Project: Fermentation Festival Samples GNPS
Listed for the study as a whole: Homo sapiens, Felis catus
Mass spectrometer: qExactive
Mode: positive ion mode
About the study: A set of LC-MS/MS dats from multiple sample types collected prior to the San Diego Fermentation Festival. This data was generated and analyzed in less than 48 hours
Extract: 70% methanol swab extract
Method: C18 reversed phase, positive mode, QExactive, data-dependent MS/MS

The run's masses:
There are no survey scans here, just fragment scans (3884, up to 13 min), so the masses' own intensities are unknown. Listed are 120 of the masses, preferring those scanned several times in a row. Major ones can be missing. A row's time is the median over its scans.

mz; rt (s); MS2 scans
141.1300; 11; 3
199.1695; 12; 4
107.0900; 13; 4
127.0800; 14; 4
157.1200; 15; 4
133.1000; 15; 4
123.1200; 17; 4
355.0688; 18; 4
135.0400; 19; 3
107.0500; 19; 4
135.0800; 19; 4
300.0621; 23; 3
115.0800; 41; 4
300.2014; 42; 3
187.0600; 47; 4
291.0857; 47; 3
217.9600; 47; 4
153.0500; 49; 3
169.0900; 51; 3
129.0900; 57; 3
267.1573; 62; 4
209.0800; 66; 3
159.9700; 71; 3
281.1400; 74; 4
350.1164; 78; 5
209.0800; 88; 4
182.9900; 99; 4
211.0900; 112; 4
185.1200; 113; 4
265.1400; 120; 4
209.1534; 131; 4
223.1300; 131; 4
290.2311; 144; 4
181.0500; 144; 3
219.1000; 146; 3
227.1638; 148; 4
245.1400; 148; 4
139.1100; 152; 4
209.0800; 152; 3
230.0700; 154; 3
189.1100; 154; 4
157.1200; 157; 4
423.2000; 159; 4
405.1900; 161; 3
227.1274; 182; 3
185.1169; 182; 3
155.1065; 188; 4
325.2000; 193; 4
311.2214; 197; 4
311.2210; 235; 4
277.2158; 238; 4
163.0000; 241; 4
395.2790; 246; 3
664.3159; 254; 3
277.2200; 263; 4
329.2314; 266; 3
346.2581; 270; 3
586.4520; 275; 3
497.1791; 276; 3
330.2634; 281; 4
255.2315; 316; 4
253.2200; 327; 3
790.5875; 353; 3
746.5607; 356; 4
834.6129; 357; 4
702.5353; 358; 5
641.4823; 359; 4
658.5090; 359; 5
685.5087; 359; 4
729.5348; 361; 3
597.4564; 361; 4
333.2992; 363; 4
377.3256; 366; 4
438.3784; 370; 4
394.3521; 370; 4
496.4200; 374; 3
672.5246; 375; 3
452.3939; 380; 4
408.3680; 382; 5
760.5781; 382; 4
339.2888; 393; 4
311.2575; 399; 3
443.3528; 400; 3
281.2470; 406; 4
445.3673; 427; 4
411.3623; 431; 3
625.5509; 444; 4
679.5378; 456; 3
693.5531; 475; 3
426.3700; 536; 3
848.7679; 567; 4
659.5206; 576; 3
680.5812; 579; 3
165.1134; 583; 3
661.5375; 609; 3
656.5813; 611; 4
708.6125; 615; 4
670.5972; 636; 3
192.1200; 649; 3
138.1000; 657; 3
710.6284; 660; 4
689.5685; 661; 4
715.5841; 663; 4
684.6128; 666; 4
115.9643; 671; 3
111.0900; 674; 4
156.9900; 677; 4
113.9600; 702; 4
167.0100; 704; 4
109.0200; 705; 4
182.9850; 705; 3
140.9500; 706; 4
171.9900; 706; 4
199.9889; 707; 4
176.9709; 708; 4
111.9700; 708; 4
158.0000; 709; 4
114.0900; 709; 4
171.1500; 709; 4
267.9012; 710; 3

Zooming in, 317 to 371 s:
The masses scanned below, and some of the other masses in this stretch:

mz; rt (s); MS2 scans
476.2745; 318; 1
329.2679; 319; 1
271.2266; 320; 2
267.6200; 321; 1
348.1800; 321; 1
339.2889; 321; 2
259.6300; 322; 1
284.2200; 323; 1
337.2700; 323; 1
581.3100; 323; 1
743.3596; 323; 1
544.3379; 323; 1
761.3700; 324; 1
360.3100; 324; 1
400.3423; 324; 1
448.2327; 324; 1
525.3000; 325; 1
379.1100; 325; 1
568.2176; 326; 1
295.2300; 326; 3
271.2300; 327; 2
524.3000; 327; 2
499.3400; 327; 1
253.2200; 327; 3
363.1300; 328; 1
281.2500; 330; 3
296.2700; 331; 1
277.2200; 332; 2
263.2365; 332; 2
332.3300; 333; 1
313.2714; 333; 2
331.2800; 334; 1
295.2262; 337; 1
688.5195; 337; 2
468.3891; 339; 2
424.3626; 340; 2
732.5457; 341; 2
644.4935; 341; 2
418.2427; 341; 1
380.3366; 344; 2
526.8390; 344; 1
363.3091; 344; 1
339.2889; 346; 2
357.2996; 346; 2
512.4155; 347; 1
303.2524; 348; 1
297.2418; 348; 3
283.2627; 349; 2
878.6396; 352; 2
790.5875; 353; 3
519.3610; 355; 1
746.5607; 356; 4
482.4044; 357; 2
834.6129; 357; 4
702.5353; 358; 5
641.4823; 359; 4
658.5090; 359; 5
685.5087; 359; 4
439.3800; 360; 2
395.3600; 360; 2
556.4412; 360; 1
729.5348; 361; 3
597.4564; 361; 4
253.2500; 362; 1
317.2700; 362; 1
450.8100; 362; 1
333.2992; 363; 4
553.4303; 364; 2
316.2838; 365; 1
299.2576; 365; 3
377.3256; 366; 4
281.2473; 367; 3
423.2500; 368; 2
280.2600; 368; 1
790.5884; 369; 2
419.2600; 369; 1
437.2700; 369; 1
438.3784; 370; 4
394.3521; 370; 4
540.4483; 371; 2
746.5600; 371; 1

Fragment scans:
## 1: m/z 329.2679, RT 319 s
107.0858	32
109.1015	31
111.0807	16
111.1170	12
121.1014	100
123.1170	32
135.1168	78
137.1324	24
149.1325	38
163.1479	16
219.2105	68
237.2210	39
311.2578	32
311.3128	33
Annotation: Tentative: MG 16:1 (C19H36O4, [M+H]+).
Peak assignments:
- 311.2578 = C19H35O3+ (loss of H2O)
- 237.2210 = C16H29O+ (loss of C3H8O3)
- 219.2105 = C16H27+
- 163.1479 = C12H19+
- 149.1325 = C11H17+
- 137.1324 = C10H17+ (loss of C9H20O4)
- 135.1168 = C10H15+
- 123.1170 = C9H15+
- 121.1014 = C9H13+
- 111.1170 = C8H15+
- 111.0807 = C7H11O+
- 109.1015 = C8H13+
- 107.0858 = C8H11+

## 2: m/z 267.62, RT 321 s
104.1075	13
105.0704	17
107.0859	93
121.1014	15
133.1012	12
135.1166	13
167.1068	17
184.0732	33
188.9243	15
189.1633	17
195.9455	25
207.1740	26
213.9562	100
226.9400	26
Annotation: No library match. No formula scored well.

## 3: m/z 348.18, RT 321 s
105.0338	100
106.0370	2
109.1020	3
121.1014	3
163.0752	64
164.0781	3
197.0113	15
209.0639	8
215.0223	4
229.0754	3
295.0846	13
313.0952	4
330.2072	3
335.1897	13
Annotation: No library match. No formula scored well.

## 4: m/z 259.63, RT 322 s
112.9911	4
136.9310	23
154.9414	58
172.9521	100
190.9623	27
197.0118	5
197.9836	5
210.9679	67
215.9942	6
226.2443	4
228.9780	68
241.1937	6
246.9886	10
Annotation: Likely inorganic or metal-containing ion.

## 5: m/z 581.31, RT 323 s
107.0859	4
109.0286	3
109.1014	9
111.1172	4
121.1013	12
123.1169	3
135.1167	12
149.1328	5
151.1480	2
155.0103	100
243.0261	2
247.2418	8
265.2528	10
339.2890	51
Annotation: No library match. No formula scored well. Fragments with one fitting formula: 149.1328 C11H17+, 135.1167 C10H15+, 121.1013 C9H13+, 109.1014 C8H13+.

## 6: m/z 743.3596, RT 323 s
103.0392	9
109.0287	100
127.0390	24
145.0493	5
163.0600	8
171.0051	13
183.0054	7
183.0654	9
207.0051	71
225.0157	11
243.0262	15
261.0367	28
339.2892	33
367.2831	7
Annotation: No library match. No formula scored well. Fragments with one fitting formula: 127.0390 C6H7O3+, 109.0287 C6H5O2+, 103.0392 C4H7O3+.

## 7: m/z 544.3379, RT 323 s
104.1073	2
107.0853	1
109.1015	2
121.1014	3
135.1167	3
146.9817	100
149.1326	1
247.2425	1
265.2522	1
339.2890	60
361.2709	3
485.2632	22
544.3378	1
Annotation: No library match. No formula scored well.

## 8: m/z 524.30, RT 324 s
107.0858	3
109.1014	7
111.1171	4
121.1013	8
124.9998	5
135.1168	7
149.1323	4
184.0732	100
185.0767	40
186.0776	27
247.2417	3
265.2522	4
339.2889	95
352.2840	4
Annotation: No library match. No formula scored well. Fragments with one fitting formula: 135.1168 C10H15+, 121.1013 C9H13+, 109.1014 C8H13+.

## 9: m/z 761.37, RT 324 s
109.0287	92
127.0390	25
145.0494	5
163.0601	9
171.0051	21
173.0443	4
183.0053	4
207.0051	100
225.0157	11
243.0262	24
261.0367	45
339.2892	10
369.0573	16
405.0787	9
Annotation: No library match. No formula scored well. Fragments with one fitting formula: 127.0390 C6H7O3+, 109.0287 C6H5O2+.

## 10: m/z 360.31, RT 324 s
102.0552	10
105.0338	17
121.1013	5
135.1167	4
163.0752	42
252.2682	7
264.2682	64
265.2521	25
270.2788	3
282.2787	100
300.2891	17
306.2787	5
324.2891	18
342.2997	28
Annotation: [M+H]+ of C20H41NO4. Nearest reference: Cer 20:0;O3; the fit is partial.
Peak assignments:
- 342.2997 = C20H40NO3+ (loss of H2O)
- 324.2891 = C20H38NO2+ (loss of 2 H2O)
- 306.2787 = C20H36NO+ (loss of 3 H2O)
- 300.2891 = C18H38NO2+ (loss of C2H4O2)
- 282.2787 = C18H36NO+ (loss of C2H6O3)
- 270.2788 = C17H36NO+ (loss of C3H6O3)
- 265.2521 = C18H33O+
- 264.2682 = C18H34N+
- 252.2682 = C17H34N+ (loss of C3H8O4)
- 135.1167 = C10H15+
- 121.1013 = C9H13+
- 102.0552 = C4H8NO2+

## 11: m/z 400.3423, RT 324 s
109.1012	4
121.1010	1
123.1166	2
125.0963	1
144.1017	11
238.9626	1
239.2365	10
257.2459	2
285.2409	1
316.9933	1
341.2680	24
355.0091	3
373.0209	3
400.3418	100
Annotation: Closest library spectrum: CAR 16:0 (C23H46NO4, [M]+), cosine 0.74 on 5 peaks; too weak to name it. No formula scored well. Fragments with one fitting formula: 123.1166 C9H15+, 109.1012 C8H13+.

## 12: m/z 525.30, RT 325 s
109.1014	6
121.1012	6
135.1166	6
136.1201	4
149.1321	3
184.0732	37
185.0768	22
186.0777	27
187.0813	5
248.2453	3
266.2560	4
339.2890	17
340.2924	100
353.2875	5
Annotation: Composition C24H47NO9P+; not identified further. The selected precursor is its M+1 isotope peak.

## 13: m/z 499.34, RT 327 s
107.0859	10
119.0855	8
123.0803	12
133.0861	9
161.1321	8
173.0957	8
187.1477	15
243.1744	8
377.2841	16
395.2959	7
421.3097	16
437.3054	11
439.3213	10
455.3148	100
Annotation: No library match. No formula scored well. Fragments with one fitting formula: 161.1321 C12H17+, 133.0861 C6H13O3+, 119.0855 C9H11+, 107.0859 C8H11+.

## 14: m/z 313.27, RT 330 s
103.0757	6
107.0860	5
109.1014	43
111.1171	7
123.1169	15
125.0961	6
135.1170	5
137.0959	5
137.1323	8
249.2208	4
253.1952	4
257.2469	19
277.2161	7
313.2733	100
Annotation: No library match. No formula scored well. Fragments with one fitting formula: 111.1171 C8H15+, 109.1014 C8H13+, 107.0860 C8H11+, 103.0757 C5H11O2+.

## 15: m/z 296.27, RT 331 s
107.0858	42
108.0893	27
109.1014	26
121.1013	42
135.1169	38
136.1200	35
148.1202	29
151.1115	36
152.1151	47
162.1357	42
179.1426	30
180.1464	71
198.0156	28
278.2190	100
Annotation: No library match. No formula scored well. Fragments with one fitting formula: 135.1169 C10H15+, 121.1013 C9H13+, 109.1014 C8H13+, 107.0858 C8H11+.

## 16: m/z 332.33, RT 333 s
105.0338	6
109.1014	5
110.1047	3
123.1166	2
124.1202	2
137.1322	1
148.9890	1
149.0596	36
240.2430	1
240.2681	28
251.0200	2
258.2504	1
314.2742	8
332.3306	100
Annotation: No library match. No formula scored well. Fragments with one fitting formula: 123.1166 C9H15+, 109.1014 C8H13+.

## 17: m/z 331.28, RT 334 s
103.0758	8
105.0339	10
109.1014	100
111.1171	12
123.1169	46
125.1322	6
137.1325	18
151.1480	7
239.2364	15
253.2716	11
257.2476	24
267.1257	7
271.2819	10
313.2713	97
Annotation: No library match. No formula scored well. Fragments with one fitting formula: 125.1322 C9H17+, 123.1169 C9H15+, 111.1171 C8H15+, 109.1014 C8H13+, 103.0758 C5H11O2+.

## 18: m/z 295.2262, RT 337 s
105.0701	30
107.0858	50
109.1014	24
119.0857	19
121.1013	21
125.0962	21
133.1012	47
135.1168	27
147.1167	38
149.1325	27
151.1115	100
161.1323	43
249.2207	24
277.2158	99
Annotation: Tentative: FA 18:3;O (C18H30O3, [M+H]+).
Peak assignments:
- 277.2158 = C18H29O2+ (loss of H2O)
- 249.2207 = C17H29O+ (loss of CH2O2)
- 161.1323 = C12H17+ (loss of C6H14O3)
- 151.1115 = C10H15O+ (loss of C8H16O2)
- 149.1325 = C11H17+ (loss of C7H14O3)
- 147.1167 = C11H15+ (loss of C7H16O3)
- 135.1168 = C10H15+ (loss of C8H16O3)
- 133.1012 = C10H13+ (loss of C8H18O3)
- 121.1013 = C9H13+ (loss of C9H18O3)
- 119.0857 = C9H11+ (loss of C9H20O3)
- 109.1014 = C8H13+ (loss of C10H18O3)
- 107.0858 = C8H11+ (loss of C10H20O3)
- 105.0701 = C8H9+ (loss of C10H22O3)

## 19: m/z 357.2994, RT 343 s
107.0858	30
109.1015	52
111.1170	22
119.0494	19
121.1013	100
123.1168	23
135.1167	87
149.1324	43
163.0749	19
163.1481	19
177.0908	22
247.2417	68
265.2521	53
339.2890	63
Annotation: Level 3: C21H40O4 | [M+H]+ | MG 18:1 or isomer.
Peak assignments:
- 339.2890 = C21H39O3+ (loss of H2O)
- 265.2521 = C18H33O+ (loss of C3H8O3)
- 247.2417 = C18H31+
- 163.1481 = C12H19+
- 149.1324 = C11H17+
- 135.1167 = C10H15+
- 123.1168 = C9H15+
- 121.1013 = C9H13+
- 111.1170 = C8H15+
- 109.1015 = C8H13+
- 107.0858 = C8H11+

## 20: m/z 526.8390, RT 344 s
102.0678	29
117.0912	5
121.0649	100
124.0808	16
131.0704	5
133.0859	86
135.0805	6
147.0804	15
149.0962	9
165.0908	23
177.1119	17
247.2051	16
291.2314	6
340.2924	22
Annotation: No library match. No formula scored well. Fragments with one fitting formula: 149.0962 C10H13O+, 135.0805 C9H11O+, 133.0859 C6H13O3+, 131.0704 C6H11O3+, 121.0649 C8H9O+, 117.0912 C6H13O2+. Commonly read as 133.0859 (polyethylene glycol unit), though other structures fit.

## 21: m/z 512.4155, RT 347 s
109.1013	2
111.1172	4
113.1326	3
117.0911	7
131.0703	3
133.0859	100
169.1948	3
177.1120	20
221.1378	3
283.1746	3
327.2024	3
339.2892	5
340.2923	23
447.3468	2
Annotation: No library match. No formula scored well. Fragments with one fitting formula: 133.0859 C6H13O3+, 117.0911 C6H13O2+. Commonly read as 133.0859 (polyethylene glycol unit), though other structures fit.

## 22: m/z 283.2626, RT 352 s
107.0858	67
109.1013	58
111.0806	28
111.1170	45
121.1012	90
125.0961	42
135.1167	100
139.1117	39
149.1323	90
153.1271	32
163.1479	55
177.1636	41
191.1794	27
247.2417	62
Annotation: [M+H]+ of C18H34O2. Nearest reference: FA 18:1; the fit is partial.
Peak assignments:
- 247.2417 = C18H31+ (loss of 2 H2O)
- 153.1271 = C10H17O+ (loss of C8H18O)
- 149.1323 = C11H17+
- 139.1117 = C9H15O+ (loss of C9H20O)
- 135.1167 = C10H15+
- 125.0961 = C8H13O+ (loss of C10H22O)
- 121.1012 = C9H13+
- 111.1170 = C8H15+ (loss of C10H20O2)
- 111.0806 = C7H11O+ (loss of C11H24O)
- 109.1013 = C8H13+ (loss of C10H22O2)
- 107.0858 = C8H11+

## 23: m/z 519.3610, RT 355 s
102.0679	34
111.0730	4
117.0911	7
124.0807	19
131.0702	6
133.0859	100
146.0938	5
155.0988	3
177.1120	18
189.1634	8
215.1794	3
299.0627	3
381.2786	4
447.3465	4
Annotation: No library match. No formula scored well. Fragments with one fitting formula: 133.0859 C6H13O3+, 117.0911 C6H13O2+. Commonly read as 133.0859 (polyethylene glycol unit), though other structures fit.

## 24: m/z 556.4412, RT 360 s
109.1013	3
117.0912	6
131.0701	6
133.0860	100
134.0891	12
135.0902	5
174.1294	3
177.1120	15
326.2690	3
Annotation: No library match. No formula scored well. Fragments with one fitting formula: 133.0860 C6H13O3+, 117.0912 C6H13O2+. Commonly read as 133.0860 (polyethylene glycol unit), though other structures fit.

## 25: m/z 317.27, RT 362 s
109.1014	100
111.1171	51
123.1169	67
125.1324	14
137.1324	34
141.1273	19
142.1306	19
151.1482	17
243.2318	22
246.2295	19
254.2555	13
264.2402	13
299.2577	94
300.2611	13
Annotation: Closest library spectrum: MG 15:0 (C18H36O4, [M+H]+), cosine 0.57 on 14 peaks; too weak to name it. No formula scored well. Fragments with one fitting formula: 125.1324 C9H17+, 111.1171 C8H15+, 109.1014 C8H13+.

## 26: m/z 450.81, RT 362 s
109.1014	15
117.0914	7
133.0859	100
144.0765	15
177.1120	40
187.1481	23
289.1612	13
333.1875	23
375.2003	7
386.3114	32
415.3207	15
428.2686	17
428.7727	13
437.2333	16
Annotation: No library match. No formula scored well. Fragments with one fitting formula: 144.0765 C5H10N3O2+, 133.0859 C6H13O3+, 117.0914 C6H13O2+, 109.1014 C8H13+. Commonly read as 133.0859 (polyethylene glycol unit), though other structures fit.

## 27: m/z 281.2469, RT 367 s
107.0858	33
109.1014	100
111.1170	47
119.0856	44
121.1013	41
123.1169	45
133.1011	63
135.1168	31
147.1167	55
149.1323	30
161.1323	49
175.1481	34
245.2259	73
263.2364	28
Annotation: [M+H]+ of C18H32O2. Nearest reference: FA 18:2; the fit is partial.
Peak assignments:
- 263.2364 = C18H31O+ (loss of H2O)
- 245.2259 = C18H29+ (loss of 2 H2O)
- 149.1323 = C11H17+ (loss of C7H16O2)
- 147.1167 = C11H15+
- 135.1168 = C10H15+ (loss of C8H18O2)
- 133.1011 = C10H13+
- 123.1169 = C9H15+ (loss of C9H18O2)
- 121.1013 = C9H13+ (loss of C9H20O2)
- 119.0856 = C9H11+
- 111.1170 = C8H15+ (loss of C10H18O2)
- 109.1014 = C8H13+ (loss of C10H20O2)
- 107.0858 = C8H11+ (loss of C10H22O2)

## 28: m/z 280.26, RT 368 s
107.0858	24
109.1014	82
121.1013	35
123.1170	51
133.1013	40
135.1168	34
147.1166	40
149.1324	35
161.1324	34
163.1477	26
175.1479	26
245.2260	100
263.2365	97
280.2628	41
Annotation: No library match. No formula scored well.

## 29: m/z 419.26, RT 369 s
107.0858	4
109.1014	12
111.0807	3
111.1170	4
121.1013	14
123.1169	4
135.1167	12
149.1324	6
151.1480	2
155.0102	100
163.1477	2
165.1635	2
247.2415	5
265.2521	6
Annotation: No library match. No formula scored well. Fragments with one fitting formula: 149.1324 C11H17+, 135.1167 C10H15+, 121.1013 C9H13+, 109.1014 C8H13+.

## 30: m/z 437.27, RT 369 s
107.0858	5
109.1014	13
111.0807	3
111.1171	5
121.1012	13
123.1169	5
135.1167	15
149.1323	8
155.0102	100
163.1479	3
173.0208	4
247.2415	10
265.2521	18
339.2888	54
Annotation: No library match. No formula scored well. Fragments with one fitting formula: 149.1323 C11H17+, 135.1167 C10H15+, 123.1169 C9H15+, 121.1012 C9H13+, 111.1171 C8H15+, 109.1014 C8H13+, 107.0858 C8H11+.

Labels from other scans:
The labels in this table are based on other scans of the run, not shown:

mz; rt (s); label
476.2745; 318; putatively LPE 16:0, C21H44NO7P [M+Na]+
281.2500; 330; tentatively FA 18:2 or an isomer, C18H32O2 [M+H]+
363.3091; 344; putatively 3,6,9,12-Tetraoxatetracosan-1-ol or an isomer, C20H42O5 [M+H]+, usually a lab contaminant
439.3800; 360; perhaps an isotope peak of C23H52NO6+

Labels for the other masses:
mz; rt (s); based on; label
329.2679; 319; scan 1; tentatively MG 16:1 or an isomer, C19H36O4 [M+H]+
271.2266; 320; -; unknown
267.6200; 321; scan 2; unknown
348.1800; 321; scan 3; unknown
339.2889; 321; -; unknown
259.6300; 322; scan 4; probably an inorganic or metal-containing ion
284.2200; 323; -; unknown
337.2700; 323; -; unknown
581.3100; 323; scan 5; unknown
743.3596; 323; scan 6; unknown
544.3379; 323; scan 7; unknown
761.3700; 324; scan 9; unknown
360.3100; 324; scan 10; tentatively Cer 20:0;O3 or an isomer, C20H41NO4 [M+H]+
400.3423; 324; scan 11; unknown
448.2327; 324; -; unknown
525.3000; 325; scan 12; perhaps an isotope peak of C24H47NO9P+
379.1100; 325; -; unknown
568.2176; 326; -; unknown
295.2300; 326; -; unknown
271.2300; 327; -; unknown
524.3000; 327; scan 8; unknown
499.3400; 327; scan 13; unknown
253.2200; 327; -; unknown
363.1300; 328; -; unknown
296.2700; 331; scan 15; unknown
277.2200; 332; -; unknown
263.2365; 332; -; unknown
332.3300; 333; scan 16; unknown
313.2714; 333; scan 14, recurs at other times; unknown (perhaps background, or a peak's tail)
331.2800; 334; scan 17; unknown
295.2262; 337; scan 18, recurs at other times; tentatively FA 18:3;O or an isomer, C18H30O3 [M+H]+ (perhaps background, or a peak's tail)
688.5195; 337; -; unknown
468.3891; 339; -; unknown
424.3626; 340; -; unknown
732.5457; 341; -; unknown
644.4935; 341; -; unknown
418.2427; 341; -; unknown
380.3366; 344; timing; probably [M+NH4]+ of the molecule that gives 363.3091 (putatively 3,6,9,12-Tetraoxatetracosan-1-ol or an isomer), usually a lab contaminant
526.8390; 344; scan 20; unknown
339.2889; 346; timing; probably [M+H-H2O]+ of the molecule that gives 357.2996 (tentatively MG 18:1 or an isomer)
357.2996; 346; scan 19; tentatively MG 18:1 or an isomer, C21H40O4 [M+H]+
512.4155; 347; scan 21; unknown
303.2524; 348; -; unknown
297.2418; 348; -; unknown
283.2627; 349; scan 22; tentatively FA 18:1 or an isomer, C18H34O2 [M+H]+
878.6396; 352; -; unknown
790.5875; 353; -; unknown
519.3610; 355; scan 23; unknown
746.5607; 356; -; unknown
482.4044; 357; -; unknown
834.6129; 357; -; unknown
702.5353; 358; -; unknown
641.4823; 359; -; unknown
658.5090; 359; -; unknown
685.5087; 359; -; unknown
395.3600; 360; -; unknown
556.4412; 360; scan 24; unknown
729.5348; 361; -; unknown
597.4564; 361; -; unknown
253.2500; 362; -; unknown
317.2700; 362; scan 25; unknown
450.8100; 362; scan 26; unknown
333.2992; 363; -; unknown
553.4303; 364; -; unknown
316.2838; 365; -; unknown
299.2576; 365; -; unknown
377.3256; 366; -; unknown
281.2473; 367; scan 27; tentatively FA 18:2 or an isomer, C18H32O2 [M+H]+
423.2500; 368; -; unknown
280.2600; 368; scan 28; unknown
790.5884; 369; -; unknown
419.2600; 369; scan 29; unknown
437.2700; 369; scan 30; unknown
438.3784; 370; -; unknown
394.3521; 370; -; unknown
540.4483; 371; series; likely a PEG-type polymer or detergent, one of a series 44.026 Da apart in neutral mass
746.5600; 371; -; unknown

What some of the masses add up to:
- At 344 s, 2 masses probably come from one molecule, putatively 3,6,9,12-Tetraoxatetracosan-1-ol or an isomer (C20H42O5), usually a lab contaminant: 363.3091 [M+H]+ and 380.3366 [M+NH4]+.
- At 346 s, 2 masses probably come from one molecule, tentatively MG 18:1 or an isomer (C21H40O4): 357.2996 [M+H]+ and 339.2889 [M+H-H2O]+.